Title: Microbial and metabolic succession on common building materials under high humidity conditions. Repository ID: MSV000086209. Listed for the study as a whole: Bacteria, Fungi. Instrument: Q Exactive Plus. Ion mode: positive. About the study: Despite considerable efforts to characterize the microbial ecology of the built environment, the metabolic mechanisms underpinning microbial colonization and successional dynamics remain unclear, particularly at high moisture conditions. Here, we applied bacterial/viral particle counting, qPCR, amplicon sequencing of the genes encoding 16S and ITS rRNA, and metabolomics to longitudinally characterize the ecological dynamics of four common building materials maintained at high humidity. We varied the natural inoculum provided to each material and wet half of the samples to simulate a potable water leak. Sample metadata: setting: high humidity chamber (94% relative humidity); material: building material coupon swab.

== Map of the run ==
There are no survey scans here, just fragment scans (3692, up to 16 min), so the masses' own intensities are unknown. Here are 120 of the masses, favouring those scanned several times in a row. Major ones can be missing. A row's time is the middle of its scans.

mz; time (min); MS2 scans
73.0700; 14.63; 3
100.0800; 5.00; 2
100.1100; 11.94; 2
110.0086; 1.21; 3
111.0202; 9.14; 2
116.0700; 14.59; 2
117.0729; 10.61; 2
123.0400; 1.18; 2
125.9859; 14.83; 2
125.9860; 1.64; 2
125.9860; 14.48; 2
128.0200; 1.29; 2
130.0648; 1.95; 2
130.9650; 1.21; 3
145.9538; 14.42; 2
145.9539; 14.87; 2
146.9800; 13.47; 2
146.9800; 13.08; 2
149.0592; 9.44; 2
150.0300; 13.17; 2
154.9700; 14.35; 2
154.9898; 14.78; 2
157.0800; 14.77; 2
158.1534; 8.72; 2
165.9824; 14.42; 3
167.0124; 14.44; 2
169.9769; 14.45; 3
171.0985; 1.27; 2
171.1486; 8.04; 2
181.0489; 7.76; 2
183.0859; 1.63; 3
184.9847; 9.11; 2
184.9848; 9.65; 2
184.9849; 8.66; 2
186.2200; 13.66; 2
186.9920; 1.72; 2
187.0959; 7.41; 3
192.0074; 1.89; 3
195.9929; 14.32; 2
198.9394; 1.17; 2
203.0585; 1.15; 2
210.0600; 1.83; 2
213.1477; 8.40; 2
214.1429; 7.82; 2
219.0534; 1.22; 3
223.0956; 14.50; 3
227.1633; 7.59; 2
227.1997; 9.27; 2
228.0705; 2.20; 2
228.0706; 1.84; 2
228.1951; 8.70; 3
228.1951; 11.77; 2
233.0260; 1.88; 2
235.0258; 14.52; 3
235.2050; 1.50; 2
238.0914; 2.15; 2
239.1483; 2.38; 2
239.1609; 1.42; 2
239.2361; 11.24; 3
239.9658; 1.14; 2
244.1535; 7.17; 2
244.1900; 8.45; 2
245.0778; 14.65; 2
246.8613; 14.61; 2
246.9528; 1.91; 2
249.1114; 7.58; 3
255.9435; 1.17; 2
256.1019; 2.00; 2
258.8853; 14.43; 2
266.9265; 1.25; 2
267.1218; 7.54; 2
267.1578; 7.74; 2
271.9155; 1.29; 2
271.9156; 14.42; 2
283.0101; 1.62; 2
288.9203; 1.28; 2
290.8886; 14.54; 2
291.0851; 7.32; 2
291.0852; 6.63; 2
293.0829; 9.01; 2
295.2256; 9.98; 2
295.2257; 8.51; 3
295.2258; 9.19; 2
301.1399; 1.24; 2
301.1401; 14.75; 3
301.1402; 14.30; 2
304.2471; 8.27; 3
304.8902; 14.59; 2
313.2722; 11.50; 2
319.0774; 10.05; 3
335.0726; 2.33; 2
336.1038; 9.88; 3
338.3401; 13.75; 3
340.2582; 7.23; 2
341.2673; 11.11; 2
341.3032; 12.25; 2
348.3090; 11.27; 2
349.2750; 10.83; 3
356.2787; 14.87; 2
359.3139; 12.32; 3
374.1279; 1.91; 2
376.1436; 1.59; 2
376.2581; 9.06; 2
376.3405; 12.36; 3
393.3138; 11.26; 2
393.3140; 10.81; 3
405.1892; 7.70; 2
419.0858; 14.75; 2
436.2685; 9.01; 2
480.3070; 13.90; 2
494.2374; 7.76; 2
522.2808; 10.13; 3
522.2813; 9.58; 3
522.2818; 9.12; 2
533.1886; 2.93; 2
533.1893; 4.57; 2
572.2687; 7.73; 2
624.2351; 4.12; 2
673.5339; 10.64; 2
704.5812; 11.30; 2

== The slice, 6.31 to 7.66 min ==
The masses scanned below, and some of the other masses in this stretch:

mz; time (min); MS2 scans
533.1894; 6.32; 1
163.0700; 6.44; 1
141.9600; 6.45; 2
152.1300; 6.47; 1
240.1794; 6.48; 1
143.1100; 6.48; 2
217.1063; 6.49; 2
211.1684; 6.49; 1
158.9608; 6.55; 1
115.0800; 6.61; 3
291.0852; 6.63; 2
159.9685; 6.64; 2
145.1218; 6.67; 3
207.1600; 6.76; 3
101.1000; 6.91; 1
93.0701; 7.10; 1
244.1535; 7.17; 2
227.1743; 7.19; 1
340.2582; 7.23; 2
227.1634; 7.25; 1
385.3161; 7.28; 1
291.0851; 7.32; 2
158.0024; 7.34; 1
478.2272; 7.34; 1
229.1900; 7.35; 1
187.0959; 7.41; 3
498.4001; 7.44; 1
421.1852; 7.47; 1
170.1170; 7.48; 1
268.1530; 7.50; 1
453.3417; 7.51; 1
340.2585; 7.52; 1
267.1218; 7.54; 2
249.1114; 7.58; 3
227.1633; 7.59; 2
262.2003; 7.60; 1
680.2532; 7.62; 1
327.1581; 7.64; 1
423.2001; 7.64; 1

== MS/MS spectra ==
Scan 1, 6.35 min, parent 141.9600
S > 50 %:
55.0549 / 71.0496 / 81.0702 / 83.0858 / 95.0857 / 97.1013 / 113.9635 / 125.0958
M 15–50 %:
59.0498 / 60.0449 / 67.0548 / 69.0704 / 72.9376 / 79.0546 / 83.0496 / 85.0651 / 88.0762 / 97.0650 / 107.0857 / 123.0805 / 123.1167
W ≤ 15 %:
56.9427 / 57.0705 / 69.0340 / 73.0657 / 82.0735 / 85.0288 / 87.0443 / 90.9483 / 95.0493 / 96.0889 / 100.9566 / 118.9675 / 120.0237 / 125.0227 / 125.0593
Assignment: Not annotated.

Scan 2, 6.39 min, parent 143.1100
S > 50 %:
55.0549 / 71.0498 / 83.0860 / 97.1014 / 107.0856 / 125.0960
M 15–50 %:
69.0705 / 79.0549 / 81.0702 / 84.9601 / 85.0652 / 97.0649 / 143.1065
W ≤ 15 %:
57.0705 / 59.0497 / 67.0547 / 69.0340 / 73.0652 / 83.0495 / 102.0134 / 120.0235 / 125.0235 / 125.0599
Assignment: No confident match or formula.

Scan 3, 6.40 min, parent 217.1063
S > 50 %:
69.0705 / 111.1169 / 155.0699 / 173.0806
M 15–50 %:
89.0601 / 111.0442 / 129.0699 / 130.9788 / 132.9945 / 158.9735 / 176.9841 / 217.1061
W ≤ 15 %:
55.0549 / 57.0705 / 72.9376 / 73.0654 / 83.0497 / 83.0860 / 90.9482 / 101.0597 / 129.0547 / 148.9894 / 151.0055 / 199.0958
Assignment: C10H17O5+; most likely C10H16O5 as [M+H]+. No structure assigned.
Annotated peaks: 55.0549: C4H7+ | 57.0705: C4H9+ | 69.0705: C5H9+ | 73.0654: C4H9O+ | 83.0497: C5H7O+ | 83.0860: C6H11+ | 89.0601: C4H9O2+ | 101.0597: C5H9O2+ | 111.0442: C6H7O2+ | 111.1169: C8H15+ | 129.0547: C6H9O3+ loss of C4H8O2 | 155.0699: C8H11O3+ loss of C2H6O2 | 173.0806: C8H13O4+ loss of C2H4O | 199.0958: C10H15O4+ loss of H2O | 217.1061: C10H17O5+ precursor

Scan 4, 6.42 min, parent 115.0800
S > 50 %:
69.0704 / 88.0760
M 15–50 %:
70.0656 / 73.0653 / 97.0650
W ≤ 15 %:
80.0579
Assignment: Unknown.

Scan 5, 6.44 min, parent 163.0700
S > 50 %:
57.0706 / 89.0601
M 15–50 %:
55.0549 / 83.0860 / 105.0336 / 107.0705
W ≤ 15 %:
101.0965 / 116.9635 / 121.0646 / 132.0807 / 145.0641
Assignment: Low-mass fragments fit 107.0705 C4H11O3+, 89.0601 C4H9O2+. Often a marker: 89.0601 (polyethylene glycol unit); isomers are possible.

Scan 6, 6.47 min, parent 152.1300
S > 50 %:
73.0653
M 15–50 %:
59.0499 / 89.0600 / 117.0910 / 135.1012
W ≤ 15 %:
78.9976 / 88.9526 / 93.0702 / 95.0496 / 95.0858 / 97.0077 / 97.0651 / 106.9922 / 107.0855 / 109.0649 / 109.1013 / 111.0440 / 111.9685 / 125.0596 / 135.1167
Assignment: Low-mass fragments fit 109.1013 C8H13+, 107.0855 C8H11+, 93.0702 C7H9+.

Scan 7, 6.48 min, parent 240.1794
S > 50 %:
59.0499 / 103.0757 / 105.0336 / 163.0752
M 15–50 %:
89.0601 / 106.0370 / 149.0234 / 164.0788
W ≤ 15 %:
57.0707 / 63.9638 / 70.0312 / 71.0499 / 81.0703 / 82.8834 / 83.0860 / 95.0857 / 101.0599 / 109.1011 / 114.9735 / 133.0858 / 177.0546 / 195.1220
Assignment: The ion is C10H26NO5+.

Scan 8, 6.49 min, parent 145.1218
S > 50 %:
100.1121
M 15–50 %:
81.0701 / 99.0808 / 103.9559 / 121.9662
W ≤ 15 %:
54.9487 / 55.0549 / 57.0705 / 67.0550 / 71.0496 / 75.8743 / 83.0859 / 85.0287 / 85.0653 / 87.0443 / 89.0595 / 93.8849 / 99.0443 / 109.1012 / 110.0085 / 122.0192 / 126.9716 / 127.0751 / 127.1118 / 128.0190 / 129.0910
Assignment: C8H17O2+; most likely C8H16O2 as [M+H]+. No structure assigned. Some main peaks are unassigned, so the spectrum may be mixed.

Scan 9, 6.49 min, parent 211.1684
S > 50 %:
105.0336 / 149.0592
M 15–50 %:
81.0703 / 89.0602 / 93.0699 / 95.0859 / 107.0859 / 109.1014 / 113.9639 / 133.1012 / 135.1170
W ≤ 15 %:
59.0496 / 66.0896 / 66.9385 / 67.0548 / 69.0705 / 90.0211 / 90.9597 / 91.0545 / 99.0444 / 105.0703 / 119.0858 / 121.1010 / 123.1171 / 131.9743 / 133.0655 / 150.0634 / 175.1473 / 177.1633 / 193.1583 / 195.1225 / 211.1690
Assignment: C13H23O2+; most likely C13H22O2 as [M+H]+. No structure assigned.
Annotated peaks: 59.0496: C3H7O+ | 67.0548: C5H7+ | 69.0705: C5H9+ | 81.0703: C6H9+ | 91.0545: C7H7+ | 93.0699: C7H9+ | 95.0859: C7H11+ | 99.0444: C5H7O2+ | 105.0703: C8H9+ | 107.0859: C8H11+ | 109.1014: C8H13+ | 121.1010: C9H13+ loss of C4H10O2 | 123.1171: C9H15+ loss of C4H8O2 | 133.1012: C10H13+ | 135.1170: C10H15+ loss of C3H8O2 | 175.1473: C13H19+ loss of 2 H2O | 193.1583: C13H21O+ loss of H2O | 211.1690: C13H23O2+ precursor

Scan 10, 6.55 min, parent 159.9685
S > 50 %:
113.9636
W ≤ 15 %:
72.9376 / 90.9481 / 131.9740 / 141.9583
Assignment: Likely inorganic or metal-containing ion.

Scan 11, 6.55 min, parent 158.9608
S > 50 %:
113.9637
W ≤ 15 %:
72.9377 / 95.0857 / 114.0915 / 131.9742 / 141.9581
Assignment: Likely inorganic or metal-containing ion.

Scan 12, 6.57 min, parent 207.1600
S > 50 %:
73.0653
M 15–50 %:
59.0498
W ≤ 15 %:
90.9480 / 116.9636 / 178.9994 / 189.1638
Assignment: Low-mass fragments fit 73.0653 C4H9O+, 59.0498 C3H7O+.

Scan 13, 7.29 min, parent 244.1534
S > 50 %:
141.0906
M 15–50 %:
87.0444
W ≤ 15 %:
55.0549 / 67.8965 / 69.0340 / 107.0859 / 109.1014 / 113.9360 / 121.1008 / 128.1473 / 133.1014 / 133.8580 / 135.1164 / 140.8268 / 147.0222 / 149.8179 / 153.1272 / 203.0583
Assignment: [M+NH4]+ of C12H18O4; a weak lead is Butane-1,4-diyl bis(2-methylprop-2-enoate), C=C(C)C(=O)OCCCCOC(=O)C(=C)C or something close to it.
Annotated peaks: 55.0549: C4H7+ | 69.0340: C4H5O+ | 87.0444: C4H7O2+ | 107.0859: C8H11+ | 109.1014: C8H13+ | 121.1008: C9H13+ | 133.1014: C10H13+ | 135.1164: C10H15+ | 141.0906: C8H13O2+ | 153.1272: C10H17O+ loss of C2H5NO3
Structure candidates for C12H18O4 [M+NH4]+, most likely first: Butane-1,4-diyl bis(2-methylprop-2-enoate), C=C(C)C(=O)OCCCCOC(=O)C(=C)C, p=23% | 1,3-Butyleneglycol dimethacrylate, C=C(C)C(=O)OCCC(C)OC(=O)C(=C)C, p=23% | none of these, p=54%

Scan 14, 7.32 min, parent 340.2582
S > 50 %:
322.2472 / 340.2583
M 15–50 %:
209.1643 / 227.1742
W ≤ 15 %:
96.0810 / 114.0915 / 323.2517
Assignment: The ion is C18H34N3O3+. Likely class: Lactams.
Annotated peaks: 96.0810: C6H10N+ | 114.0915: C6H12NO+ | 209.1643: C12H21N2O+ | 227.1742: C12H23N2O2+ | 322.2472: C18H32N3O2+ loss of H2O | 340.2583: C18H34N3O3+ precursor

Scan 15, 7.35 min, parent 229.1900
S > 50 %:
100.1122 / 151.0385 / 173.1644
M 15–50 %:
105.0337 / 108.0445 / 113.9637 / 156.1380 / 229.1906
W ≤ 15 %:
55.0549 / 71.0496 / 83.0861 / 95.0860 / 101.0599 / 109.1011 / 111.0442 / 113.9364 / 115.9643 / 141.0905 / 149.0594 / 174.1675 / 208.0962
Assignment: Tentative composition C12H25N2O2+. This spectrum alone may not be enough to confirm it.
Annotated peaks: 55.0549: C4H7+ | 71.0496: C4H7O+ | 83.0861: C6H11+ | 95.0860: C7H11+ | 100.1122: C6H14N+ | 101.0599: C5H9O2+ | 105.0337: C7H5O+ | 108.0445: C6H6NO+ | 109.1011: C8H13+ | 111.0442: C6H7O2+ | 141.0905: C8H13O2+ loss of C4H12N2 | 156.1380: C9H18NO+ loss of C3H7NO | 173.1644: C9H21N2O+ loss of C3H4O | 229.1906: C12H25N2O2+ precursor
Structure candidates for C12H24N2O2 [M+H]+, most likely first: N-[6-(propanoylamino)hexyl]propanamide, CCC(=O)NCCCCCCNC(=O)CC, p=52% | none of these, p=48%

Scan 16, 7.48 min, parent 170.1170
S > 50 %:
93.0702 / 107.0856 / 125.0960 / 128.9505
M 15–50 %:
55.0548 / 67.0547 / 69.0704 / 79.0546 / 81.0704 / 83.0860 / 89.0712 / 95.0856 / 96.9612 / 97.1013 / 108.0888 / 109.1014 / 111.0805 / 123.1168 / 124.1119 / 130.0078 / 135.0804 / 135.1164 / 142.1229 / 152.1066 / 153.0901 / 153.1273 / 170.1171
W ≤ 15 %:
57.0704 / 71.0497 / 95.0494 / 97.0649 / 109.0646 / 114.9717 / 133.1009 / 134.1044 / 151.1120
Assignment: C9H16NO2+; most likely C9H15NO2 as [M+H]+. No structure assigned.
Annotated peaks: 55.0548: C4H7+ | 57.0704: C4H9+ | 67.0547: C5H7+ | 69.0704: C5H9+ | 71.0497: C4H7O+ loss of C5H9NO | 79.0546: C6H7+ loss of C3H9NO2 | 81.0704: C6H9+ loss of C3H7NO2 | 83.0860: C6H11+ loss of C3H5NO2 | 93.0702: C7H9+ loss of C2H7NO2 | 95.0494: C6H7O+ loss of C3H9NO | 95.0856: C7H11+ loss of C2H5NO2 | 97.0649: C6H9O+ loss of C3H7NO | 97.1013: C7H13+ loss of C2H3NO2 | 107.0856: C8H11+ loss of CH5NO2 | 109.0646: C7H9O+ loss of C2H7NO | 109.1014: C8H13+ loss of CH3NO2 | 111.0805: C7H11O+ loss of C2H5NO | 124.1119: C8H14N+ loss of CH2O2 | 125.0960: C8H13O+ loss of CH3NO | 135.0804: C9H11O+ loss of H2O + NH3 | 142.1229: C8H16NO+ loss of CO | 152.1066: C9H14NO+ loss of H2O | 153.0901: C9H13O2+ loss of NH3 | 170.1171: C9H16NO2+ precursor

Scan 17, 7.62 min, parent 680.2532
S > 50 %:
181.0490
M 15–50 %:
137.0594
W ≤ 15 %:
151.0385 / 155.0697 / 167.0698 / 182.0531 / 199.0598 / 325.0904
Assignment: C32H42NO15+; most likely C32H38O15 as [M+NH4]+. No structure assigned.
Annotated peaks: 137.0594: C8H9O2+ | 151.0385: C8H7O3+ | 155.0697: C8H11O3+ | 167.0698: C9H11O3+ | 181.0490: C9H9O4+ | 199.0598: C9H11O5+ | 325.0904: C15H17O8+

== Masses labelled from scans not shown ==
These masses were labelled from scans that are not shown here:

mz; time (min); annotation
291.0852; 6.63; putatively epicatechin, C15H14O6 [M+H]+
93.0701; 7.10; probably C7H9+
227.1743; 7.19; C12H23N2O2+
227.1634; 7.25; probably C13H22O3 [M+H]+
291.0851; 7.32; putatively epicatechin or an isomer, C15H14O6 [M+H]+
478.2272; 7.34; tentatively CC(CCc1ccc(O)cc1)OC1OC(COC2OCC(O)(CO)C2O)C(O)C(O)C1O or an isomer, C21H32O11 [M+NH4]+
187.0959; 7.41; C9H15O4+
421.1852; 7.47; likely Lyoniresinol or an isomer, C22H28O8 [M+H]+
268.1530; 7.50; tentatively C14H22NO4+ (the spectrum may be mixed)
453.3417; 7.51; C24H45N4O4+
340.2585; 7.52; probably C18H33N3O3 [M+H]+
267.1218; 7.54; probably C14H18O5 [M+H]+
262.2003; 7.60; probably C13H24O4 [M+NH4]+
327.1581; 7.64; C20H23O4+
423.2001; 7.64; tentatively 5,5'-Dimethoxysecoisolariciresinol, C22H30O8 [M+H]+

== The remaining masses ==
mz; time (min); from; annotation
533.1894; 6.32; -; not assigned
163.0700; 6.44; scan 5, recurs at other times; not assigned (perhaps background, or a peak's tail)
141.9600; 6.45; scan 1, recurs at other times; not assigned (perhaps background, or a peak's tail)
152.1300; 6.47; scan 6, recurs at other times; not assigned (perhaps background, or a peak's tail)
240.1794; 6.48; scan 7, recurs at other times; probably C10H26NO5+ (perhaps background, or a peak's tail)
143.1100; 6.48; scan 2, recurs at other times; not assigned (perhaps background, or a peak's tail)
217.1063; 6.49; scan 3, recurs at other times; probably C10H16O5 [M+H]+ (perhaps background, or a peak's tail)
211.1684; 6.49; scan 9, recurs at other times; probably C13H22O2 [M+H]+ (perhaps background, or a peak's tail)
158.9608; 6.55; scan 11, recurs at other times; probably an inorganic or metal-containing ion (perhaps background, or a peak's tail)
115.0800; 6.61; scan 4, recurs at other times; not assigned (perhaps background, or a peak's tail)
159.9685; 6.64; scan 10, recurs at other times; probably an inorganic or metal-containing ion (perhaps background, or a peak's tail)
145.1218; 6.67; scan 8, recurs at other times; probably C8H16O2 [M+H]+ (the spectrum may be mixed) (perhaps background, or a peak's tail)
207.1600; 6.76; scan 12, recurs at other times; not assigned (perhaps background, or a peak's tail)
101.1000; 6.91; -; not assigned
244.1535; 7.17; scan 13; tentatively Butane-1,4-diyl bis(2-methylprop-2-enoate) or an isomer, C12H18O4 [M+NH4]+, usually a lab contaminant
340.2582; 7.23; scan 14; C18H34N3O3+
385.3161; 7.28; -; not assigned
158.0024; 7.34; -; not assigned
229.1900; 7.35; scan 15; tentatively C12H25N2O2+
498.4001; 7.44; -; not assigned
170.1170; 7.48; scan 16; probably C9H15NO2 [M+H]+
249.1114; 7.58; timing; probably [M+H-H2O]+ of the molecule that gives 267.1218 (C14H18O5)
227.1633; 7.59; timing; probably [M+H-H2O]+ of the molecule that gives 262.2003 (C13H24O4)
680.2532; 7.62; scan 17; probably C32H38O15 [M+NH4]+

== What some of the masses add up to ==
- At 7.54 min, 2 masses probably come from one molecule, C14H18O5: 267.1218 [M+H]+ and 249.1114 [M+H-H2O]+.
- At 7.60 min, 2 masses probably come from one molecule, C13H24O4: 262.2003 [M+NH4]+ and 227.1633 [M+H-H2O]+.